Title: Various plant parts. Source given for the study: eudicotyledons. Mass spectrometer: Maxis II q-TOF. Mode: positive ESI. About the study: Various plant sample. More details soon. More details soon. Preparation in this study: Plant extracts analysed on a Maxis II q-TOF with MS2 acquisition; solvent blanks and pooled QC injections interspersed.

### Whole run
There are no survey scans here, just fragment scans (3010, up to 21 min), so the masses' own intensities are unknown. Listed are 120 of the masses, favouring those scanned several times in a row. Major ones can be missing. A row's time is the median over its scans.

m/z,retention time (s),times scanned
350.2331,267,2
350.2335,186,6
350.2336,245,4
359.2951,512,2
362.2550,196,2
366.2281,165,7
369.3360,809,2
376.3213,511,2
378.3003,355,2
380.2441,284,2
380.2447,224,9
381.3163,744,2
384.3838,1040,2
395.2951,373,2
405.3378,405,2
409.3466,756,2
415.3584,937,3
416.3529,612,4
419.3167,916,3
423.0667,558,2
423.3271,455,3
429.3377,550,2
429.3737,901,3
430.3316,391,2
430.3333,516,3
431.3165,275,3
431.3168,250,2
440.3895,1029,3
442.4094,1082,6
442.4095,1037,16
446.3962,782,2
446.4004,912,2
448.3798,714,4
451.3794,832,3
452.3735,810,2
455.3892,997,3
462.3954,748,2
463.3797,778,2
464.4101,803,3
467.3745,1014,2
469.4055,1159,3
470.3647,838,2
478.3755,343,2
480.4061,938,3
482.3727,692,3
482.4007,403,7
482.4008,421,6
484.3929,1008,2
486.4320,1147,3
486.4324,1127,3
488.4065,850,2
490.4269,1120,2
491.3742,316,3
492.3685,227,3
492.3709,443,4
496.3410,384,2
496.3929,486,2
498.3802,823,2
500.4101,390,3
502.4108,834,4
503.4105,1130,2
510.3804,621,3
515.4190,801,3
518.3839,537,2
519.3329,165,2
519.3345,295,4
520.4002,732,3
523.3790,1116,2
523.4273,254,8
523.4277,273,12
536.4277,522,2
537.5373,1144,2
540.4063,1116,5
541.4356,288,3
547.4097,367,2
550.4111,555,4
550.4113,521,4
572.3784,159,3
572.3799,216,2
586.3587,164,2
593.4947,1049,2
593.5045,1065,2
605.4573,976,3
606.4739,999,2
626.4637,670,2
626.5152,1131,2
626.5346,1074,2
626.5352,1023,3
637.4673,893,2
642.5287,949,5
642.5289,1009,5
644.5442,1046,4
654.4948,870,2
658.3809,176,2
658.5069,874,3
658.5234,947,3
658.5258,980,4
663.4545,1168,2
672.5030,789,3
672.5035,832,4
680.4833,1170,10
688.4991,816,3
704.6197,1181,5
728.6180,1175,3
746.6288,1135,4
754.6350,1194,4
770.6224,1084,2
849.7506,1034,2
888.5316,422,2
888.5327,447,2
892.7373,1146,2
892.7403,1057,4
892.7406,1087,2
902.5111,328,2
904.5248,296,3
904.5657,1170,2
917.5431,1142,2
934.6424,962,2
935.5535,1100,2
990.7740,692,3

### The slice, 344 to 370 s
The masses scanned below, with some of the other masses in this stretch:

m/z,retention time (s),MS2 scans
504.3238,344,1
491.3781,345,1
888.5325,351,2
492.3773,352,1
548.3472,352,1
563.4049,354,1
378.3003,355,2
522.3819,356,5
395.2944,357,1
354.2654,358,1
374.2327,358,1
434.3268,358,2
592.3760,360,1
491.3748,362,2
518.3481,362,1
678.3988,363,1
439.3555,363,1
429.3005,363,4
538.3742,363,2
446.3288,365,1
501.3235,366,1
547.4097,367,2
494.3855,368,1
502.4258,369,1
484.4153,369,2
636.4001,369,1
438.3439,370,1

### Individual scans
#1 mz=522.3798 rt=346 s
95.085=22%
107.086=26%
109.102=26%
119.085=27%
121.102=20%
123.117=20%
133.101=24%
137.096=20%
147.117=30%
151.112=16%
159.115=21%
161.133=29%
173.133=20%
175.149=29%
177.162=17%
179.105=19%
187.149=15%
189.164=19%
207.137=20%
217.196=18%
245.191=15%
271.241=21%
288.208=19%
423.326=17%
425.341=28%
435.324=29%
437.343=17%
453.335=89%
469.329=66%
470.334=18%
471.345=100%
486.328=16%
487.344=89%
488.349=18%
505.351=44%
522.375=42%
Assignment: Composition C30H52NO6+; not identified further.
Peak assignments: 95.085: C7H11+ | 107.086: C8H11+ | 109.102: C8H13+ | 119.085: C9H11+ | 137.096: C9H13O+ | 151.112: C10H15O+ | 173.133: C13H17+ | 187.149: C14H19+ | 189.164: C14H21+ | 207.137: C13H19O2+ | 217.196: C16H25+ | 245.191: C17H25O+ | 271.241: C20H31+ | 288.208: C19H28O2+• | 423.326: C29H43O2+ | 425.341: C29H45O2+ | 469.329: C30H45O4+ (loss of 2 H2O + NH3) | 487.344: C30H47O5+ (loss of H2O + NH3) | 505.351: C30H49O6+ (loss of NH3) | 522.375: C30H52NO6+ (precursor)

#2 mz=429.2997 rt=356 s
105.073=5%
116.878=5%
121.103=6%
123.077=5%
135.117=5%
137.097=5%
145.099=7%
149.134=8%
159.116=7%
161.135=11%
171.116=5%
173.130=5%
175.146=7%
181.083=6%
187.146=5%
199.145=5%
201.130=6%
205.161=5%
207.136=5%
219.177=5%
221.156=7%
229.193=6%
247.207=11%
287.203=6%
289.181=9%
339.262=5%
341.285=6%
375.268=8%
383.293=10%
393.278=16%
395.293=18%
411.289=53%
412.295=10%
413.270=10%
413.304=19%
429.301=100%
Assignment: Composition C27H41O4+; not identified further.

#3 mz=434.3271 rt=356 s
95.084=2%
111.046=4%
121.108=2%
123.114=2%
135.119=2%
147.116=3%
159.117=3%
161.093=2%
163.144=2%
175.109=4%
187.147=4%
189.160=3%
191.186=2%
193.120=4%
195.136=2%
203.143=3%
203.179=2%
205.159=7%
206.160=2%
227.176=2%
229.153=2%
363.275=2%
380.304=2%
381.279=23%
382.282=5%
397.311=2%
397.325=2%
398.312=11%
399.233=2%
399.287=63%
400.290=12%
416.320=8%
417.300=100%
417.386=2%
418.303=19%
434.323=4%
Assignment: Likely formula C26H40O4 ([M+NH4]+, ion C26H44NO4+).
Candidates for C26H40O4 [M+NH4]+, with the chance of each: CC=C1C(=O)C2C(CCC3(C)C(C(C)CCC(=O)O)CCC23)C2(C)CCC(O)CC12 (0.08) | CC1(C)C(=O)CCC2(C)C1CCC1(C)C2CCC2C(C(=O)CCC(=O)O)CCC21C (in silico) (0.03) | none of these (0.89)
Peak assignments: 205.159: C14H21O+ | 381.279: C26H37O2+ (loss of 2 H2O + NH3) | 417.300: C26H41O4+ (loss of NH3) | 434.323: C26H44NO4+ (precursor)

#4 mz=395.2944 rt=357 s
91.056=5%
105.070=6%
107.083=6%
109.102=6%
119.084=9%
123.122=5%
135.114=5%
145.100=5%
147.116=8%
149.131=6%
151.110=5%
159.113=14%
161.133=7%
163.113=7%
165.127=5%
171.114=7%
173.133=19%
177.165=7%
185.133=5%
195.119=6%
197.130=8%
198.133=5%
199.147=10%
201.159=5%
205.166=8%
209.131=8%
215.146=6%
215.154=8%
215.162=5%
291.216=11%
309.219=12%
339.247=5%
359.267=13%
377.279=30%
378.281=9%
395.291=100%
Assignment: Small ions: 173.133 C13H17+, 163.113 C11H15O+, 109.102 C8H13+, 105.070 C8H9+. No confident formula. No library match.

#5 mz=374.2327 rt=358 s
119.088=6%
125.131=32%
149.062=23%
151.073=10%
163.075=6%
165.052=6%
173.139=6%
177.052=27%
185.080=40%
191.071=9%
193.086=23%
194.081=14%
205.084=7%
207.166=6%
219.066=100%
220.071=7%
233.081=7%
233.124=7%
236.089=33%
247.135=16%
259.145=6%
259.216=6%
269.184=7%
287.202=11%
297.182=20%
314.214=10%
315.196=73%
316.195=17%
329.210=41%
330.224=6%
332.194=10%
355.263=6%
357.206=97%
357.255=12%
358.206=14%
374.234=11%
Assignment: Composition C22H32NO4+; not identified further.
Peak assignments: 163.075: C10H11O2+ | 191.071: C11H11O3+ | 193.086: C11H13O3+ | 194.081: C10H12NO3+ | 219.066: C12H11O4+ | 233.081: C13H13O4+ | 315.196: C20H27O3+ (loss of C2H5NO) | 329.210: C21H29O3+ (loss of CH3NO) | 357.206: C22H29O4+ (loss of NH3) | 374.234: C22H32NO4+ (precursor)

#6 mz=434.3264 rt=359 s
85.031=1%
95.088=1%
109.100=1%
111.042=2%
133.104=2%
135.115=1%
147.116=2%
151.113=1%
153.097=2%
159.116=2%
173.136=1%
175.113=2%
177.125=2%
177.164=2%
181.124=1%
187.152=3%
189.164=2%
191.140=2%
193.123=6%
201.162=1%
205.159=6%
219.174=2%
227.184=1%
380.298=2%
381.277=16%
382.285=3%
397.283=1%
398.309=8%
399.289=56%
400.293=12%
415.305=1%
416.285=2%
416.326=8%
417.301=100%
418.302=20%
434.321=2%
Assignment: Likely formula C26H40O4 ([M+NH4]+, ion C26H44NO4+).
Candidates for C26H40O4 [M+NH4]+, with the chance of each: CC=C1C(=O)C2C(CCC3(C)C(C(C)CCC(=O)O)CCC23)C2(C)CCC(O)CC12 (0.08) | CC1(C)C(=O)CCC2(C)C1CCC1(C)C2CCC2C(C(=O)CCC(=O)O)CCC21C (in silico) (0.03) | none of these (0.89)
Peak assignments: 193.123: C12H17O2+ | 205.159: C14H21O+ | 381.277: C26H37O2+ (loss of 2 H2O + NH3) | 399.289: C26H39O3+ (loss of H2O + NH3) | 417.301: C26H41O4+ (loss of NH3)

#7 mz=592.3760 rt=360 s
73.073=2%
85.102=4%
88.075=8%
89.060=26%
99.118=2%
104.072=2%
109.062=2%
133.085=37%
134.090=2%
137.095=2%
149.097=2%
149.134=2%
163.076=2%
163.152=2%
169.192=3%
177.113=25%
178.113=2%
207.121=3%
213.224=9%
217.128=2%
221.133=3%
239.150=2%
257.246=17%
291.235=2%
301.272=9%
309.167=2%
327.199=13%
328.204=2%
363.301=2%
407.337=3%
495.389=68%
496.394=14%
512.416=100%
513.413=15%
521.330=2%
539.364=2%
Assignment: Best ion formula, uncertain: C26H58NO11S+. Class: Organic sulfuric acids and derivatives.
Peak assignments: 89.060: C4H9O2+ | 177.113: C8H17O4+ | 257.246: C16H33O2+ | 301.272: C18H37O3+ | 495.389: C26H55O8+ (loss of H3NO3S)

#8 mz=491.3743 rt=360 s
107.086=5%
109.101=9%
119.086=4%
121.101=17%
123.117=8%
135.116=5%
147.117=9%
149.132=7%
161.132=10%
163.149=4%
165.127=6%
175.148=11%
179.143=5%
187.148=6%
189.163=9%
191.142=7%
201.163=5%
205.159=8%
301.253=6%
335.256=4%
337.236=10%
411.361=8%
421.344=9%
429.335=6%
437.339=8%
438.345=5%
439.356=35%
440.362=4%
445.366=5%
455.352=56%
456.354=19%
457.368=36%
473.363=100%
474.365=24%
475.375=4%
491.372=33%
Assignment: Best ion formula, uncertain: C30H51O5+.
Peak assignments: 107.086: C8H11+ | 109.101: C8H13+ | 119.086: C9H11+ | 165.127: C11H17O+ | 179.143: C12H19O+ | 187.148: C14H19+ | 189.163: C14H21+ | 191.142: C13H19O+ | 205.159: C14H21O+ | 301.253: C21H33O+ | 335.256: C21H35O3+ | 337.236: C20H33O4+ | 411.361: C29H47O+ (loss of CH4O4) | 429.335: C28H45O3+ (loss of C2H6O2) | 445.366: C29H49O3+ (loss of CH2O2) | 455.352: C30H47O3+ (loss of 2 H2O) | 473.363: C30H49O4+ (loss of H2O) | 491.372: C30H51O5+ (precursor)

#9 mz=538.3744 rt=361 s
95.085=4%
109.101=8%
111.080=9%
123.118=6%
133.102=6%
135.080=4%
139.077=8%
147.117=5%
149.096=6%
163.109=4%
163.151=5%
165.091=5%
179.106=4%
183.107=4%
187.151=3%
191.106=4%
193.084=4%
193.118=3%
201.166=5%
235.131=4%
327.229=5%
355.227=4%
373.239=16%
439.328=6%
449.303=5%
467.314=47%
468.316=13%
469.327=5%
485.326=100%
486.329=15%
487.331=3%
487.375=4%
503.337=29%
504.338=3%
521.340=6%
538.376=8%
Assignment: Likely formula C30H48O7 ([M+NH4]+, ion C30H52NO7+).
Peak assignments: 95.085: C7H11+ | 109.101: C8H13+ | 111.080: C7H11O+ | 135.080: C9H11O+ | 149.096: C10H13O+ | 165.091: C10H13O2+ | 449.303: C30H41O3+ | 467.314: C30H43O4+ | 485.326: C30H45O5+ (loss of 2 H2O + NH3) | 503.337: C30H47O6+ (loss of H2O + NH3) | 538.376: C30H52NO7+ (precursor)

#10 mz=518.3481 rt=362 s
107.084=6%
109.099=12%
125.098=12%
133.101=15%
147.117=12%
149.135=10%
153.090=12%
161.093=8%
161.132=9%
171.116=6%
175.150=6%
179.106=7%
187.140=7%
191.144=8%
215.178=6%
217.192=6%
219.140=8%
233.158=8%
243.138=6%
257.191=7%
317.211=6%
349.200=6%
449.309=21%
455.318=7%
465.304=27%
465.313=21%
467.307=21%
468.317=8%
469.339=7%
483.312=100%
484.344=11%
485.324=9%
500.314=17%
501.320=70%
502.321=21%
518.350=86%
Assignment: Composition C30H48NO6+; not identified further.
Peak assignments: 153.090: C9H13O2+ | 171.116: C13H15+ | 179.106: C11H15O2+ | 191.144: C13H19O+ | 243.138: C16H19O2+ | 257.191: C18H25O+ | 317.211: C20H29O3+ | 349.200: C20H29O5+ | 455.318: C29H43O4+ (loss of CH5NO2) | 483.312: C30H43O5+ (loss of H2O + NH3) | 500.314: C30H44O6+• | 501.320: C30H45O6+ (loss of NH3) | 518.350: C30H48NO6+ (precursor)

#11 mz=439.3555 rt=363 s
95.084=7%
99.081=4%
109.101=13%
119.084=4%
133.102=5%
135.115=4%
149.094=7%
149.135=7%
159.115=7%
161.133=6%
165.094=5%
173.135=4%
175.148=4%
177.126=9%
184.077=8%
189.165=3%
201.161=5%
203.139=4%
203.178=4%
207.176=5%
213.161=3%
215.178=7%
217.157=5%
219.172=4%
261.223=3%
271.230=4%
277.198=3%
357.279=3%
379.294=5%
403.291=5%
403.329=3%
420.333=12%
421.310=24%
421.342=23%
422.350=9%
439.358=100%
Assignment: Small ions: 109.101 C8H13+, 99.081 C6H11O+. No confident formula. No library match.

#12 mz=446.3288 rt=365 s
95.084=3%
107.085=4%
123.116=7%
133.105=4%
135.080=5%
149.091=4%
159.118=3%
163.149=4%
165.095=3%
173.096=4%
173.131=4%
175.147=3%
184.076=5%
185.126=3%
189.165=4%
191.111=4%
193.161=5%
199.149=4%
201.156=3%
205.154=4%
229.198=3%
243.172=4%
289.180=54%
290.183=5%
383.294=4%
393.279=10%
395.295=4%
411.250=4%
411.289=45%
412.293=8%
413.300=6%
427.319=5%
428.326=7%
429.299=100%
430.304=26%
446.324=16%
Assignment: Likely formula C27H40O4 ([M+NH4]+, ion C27H44NO4+).
Peak assignments: 135.080: C9H11O+ | 173.096: C12H13O+ | 184.076: C12H10NO+ | 289.180: C18H25O3+ | 383.294: C26H39O2+ (loss of CH5NO2) | 393.279: C27H37O2+ (loss of 2 H2O + NH3) | 411.289: C27H39O3+ (loss of H2O + NH3) | 429.299: C27H41O4+ (loss of NH3) | 446.324: C27H44NO4+ (precursor)

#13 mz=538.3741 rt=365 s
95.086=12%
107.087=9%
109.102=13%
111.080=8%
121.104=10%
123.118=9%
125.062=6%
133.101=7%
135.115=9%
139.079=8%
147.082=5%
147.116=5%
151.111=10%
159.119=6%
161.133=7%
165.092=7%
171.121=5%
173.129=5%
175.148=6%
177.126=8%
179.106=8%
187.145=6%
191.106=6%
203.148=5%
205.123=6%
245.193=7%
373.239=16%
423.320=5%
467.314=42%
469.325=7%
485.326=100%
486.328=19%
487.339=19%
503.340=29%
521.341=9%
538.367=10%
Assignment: Likely formula C30H48O7 ([M+NH4]+, ion C30H52NO7+).
Peak assignments: 95.086: C7H11+ | 109.102: C8H13+ | 111.080: C7H11O+ | 151.111: C10H15O+ | 165.092: C10H13O2+ | 177.126: C12H17O+ | 179.106: C11H15O2+ | 191.106: C12H15O2+ | 205.123: C13H17O2+ | 467.314: C30H43O4+ | 485.326: C30H45O5+ (loss of 2 H2O + NH3)

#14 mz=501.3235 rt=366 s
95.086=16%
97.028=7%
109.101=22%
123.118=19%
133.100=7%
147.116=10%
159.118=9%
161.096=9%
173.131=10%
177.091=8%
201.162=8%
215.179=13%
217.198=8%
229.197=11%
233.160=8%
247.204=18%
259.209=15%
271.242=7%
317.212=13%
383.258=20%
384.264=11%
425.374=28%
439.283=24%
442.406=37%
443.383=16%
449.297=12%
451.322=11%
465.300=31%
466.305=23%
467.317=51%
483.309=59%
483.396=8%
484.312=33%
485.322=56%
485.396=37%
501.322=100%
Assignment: Best ion formula, uncertain: C30H45O6+. A better scan would help confirm this.

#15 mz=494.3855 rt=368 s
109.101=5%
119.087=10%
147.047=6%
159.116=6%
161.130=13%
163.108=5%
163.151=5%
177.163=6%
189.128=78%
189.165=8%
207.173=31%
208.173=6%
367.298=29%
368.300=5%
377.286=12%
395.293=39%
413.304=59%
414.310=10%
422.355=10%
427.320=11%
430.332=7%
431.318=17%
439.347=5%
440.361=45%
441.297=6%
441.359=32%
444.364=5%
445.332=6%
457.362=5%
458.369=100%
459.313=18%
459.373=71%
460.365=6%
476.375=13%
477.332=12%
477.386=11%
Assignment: Best ion formula, uncertain: C29H52NO5+.
Peak assignments: 109.101: C8H13+ | 159.116: C12H15+ | 189.128: C13H17O+ | 189.165: C14H21+ | 207.173: C14H23O+ | 367.298: C26H39O+ | 395.293: C27H39O2+ | 413.304: C27H41O3+ | 427.320: C28H43O3+ | 430.332: C27H44NO3+ | 431.318: C27H43O4+ | 445.332: C28H45O4+ | 459.373: C29H49NO3+• | 476.375: C29H50NO4+ (loss of H2O)

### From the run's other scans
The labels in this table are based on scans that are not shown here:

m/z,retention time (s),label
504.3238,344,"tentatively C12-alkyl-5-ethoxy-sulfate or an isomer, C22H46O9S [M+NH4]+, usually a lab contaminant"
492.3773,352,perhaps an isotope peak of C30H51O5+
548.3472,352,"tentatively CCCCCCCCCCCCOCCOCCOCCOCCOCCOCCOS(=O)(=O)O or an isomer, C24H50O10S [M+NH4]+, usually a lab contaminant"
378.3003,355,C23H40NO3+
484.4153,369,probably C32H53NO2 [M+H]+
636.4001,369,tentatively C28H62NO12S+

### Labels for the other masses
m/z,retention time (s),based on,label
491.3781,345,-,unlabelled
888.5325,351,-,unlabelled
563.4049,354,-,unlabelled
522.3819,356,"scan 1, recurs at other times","C30H52NO6+ (perhaps background, or a peak's tail)"
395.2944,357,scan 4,unlabelled
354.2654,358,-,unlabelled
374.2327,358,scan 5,C22H32NO4+
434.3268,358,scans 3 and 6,probably C26H40O4 [M+NH4]+
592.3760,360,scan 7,tentatively C26H58NO11S+
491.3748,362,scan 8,tentatively C30H51O5+
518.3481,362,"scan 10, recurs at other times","C30H48NO6+ (perhaps background, or a peak's tail)"
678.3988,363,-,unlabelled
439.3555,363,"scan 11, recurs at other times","unlabelled (perhaps background, or a peak's tail)"
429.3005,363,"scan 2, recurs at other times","probably C27H41O4+ (perhaps background, or a peak's tail)"
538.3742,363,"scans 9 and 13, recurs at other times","probably C30H48O7 [M+NH4]+ (perhaps background, or a peak's tail)"
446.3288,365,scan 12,probably C27H40O4 [M+NH4]+
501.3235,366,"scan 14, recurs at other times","tentatively C30H45O6+ (perhaps background, or a peak's tail)"
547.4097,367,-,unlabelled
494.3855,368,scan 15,tentatively C29H52NO5+
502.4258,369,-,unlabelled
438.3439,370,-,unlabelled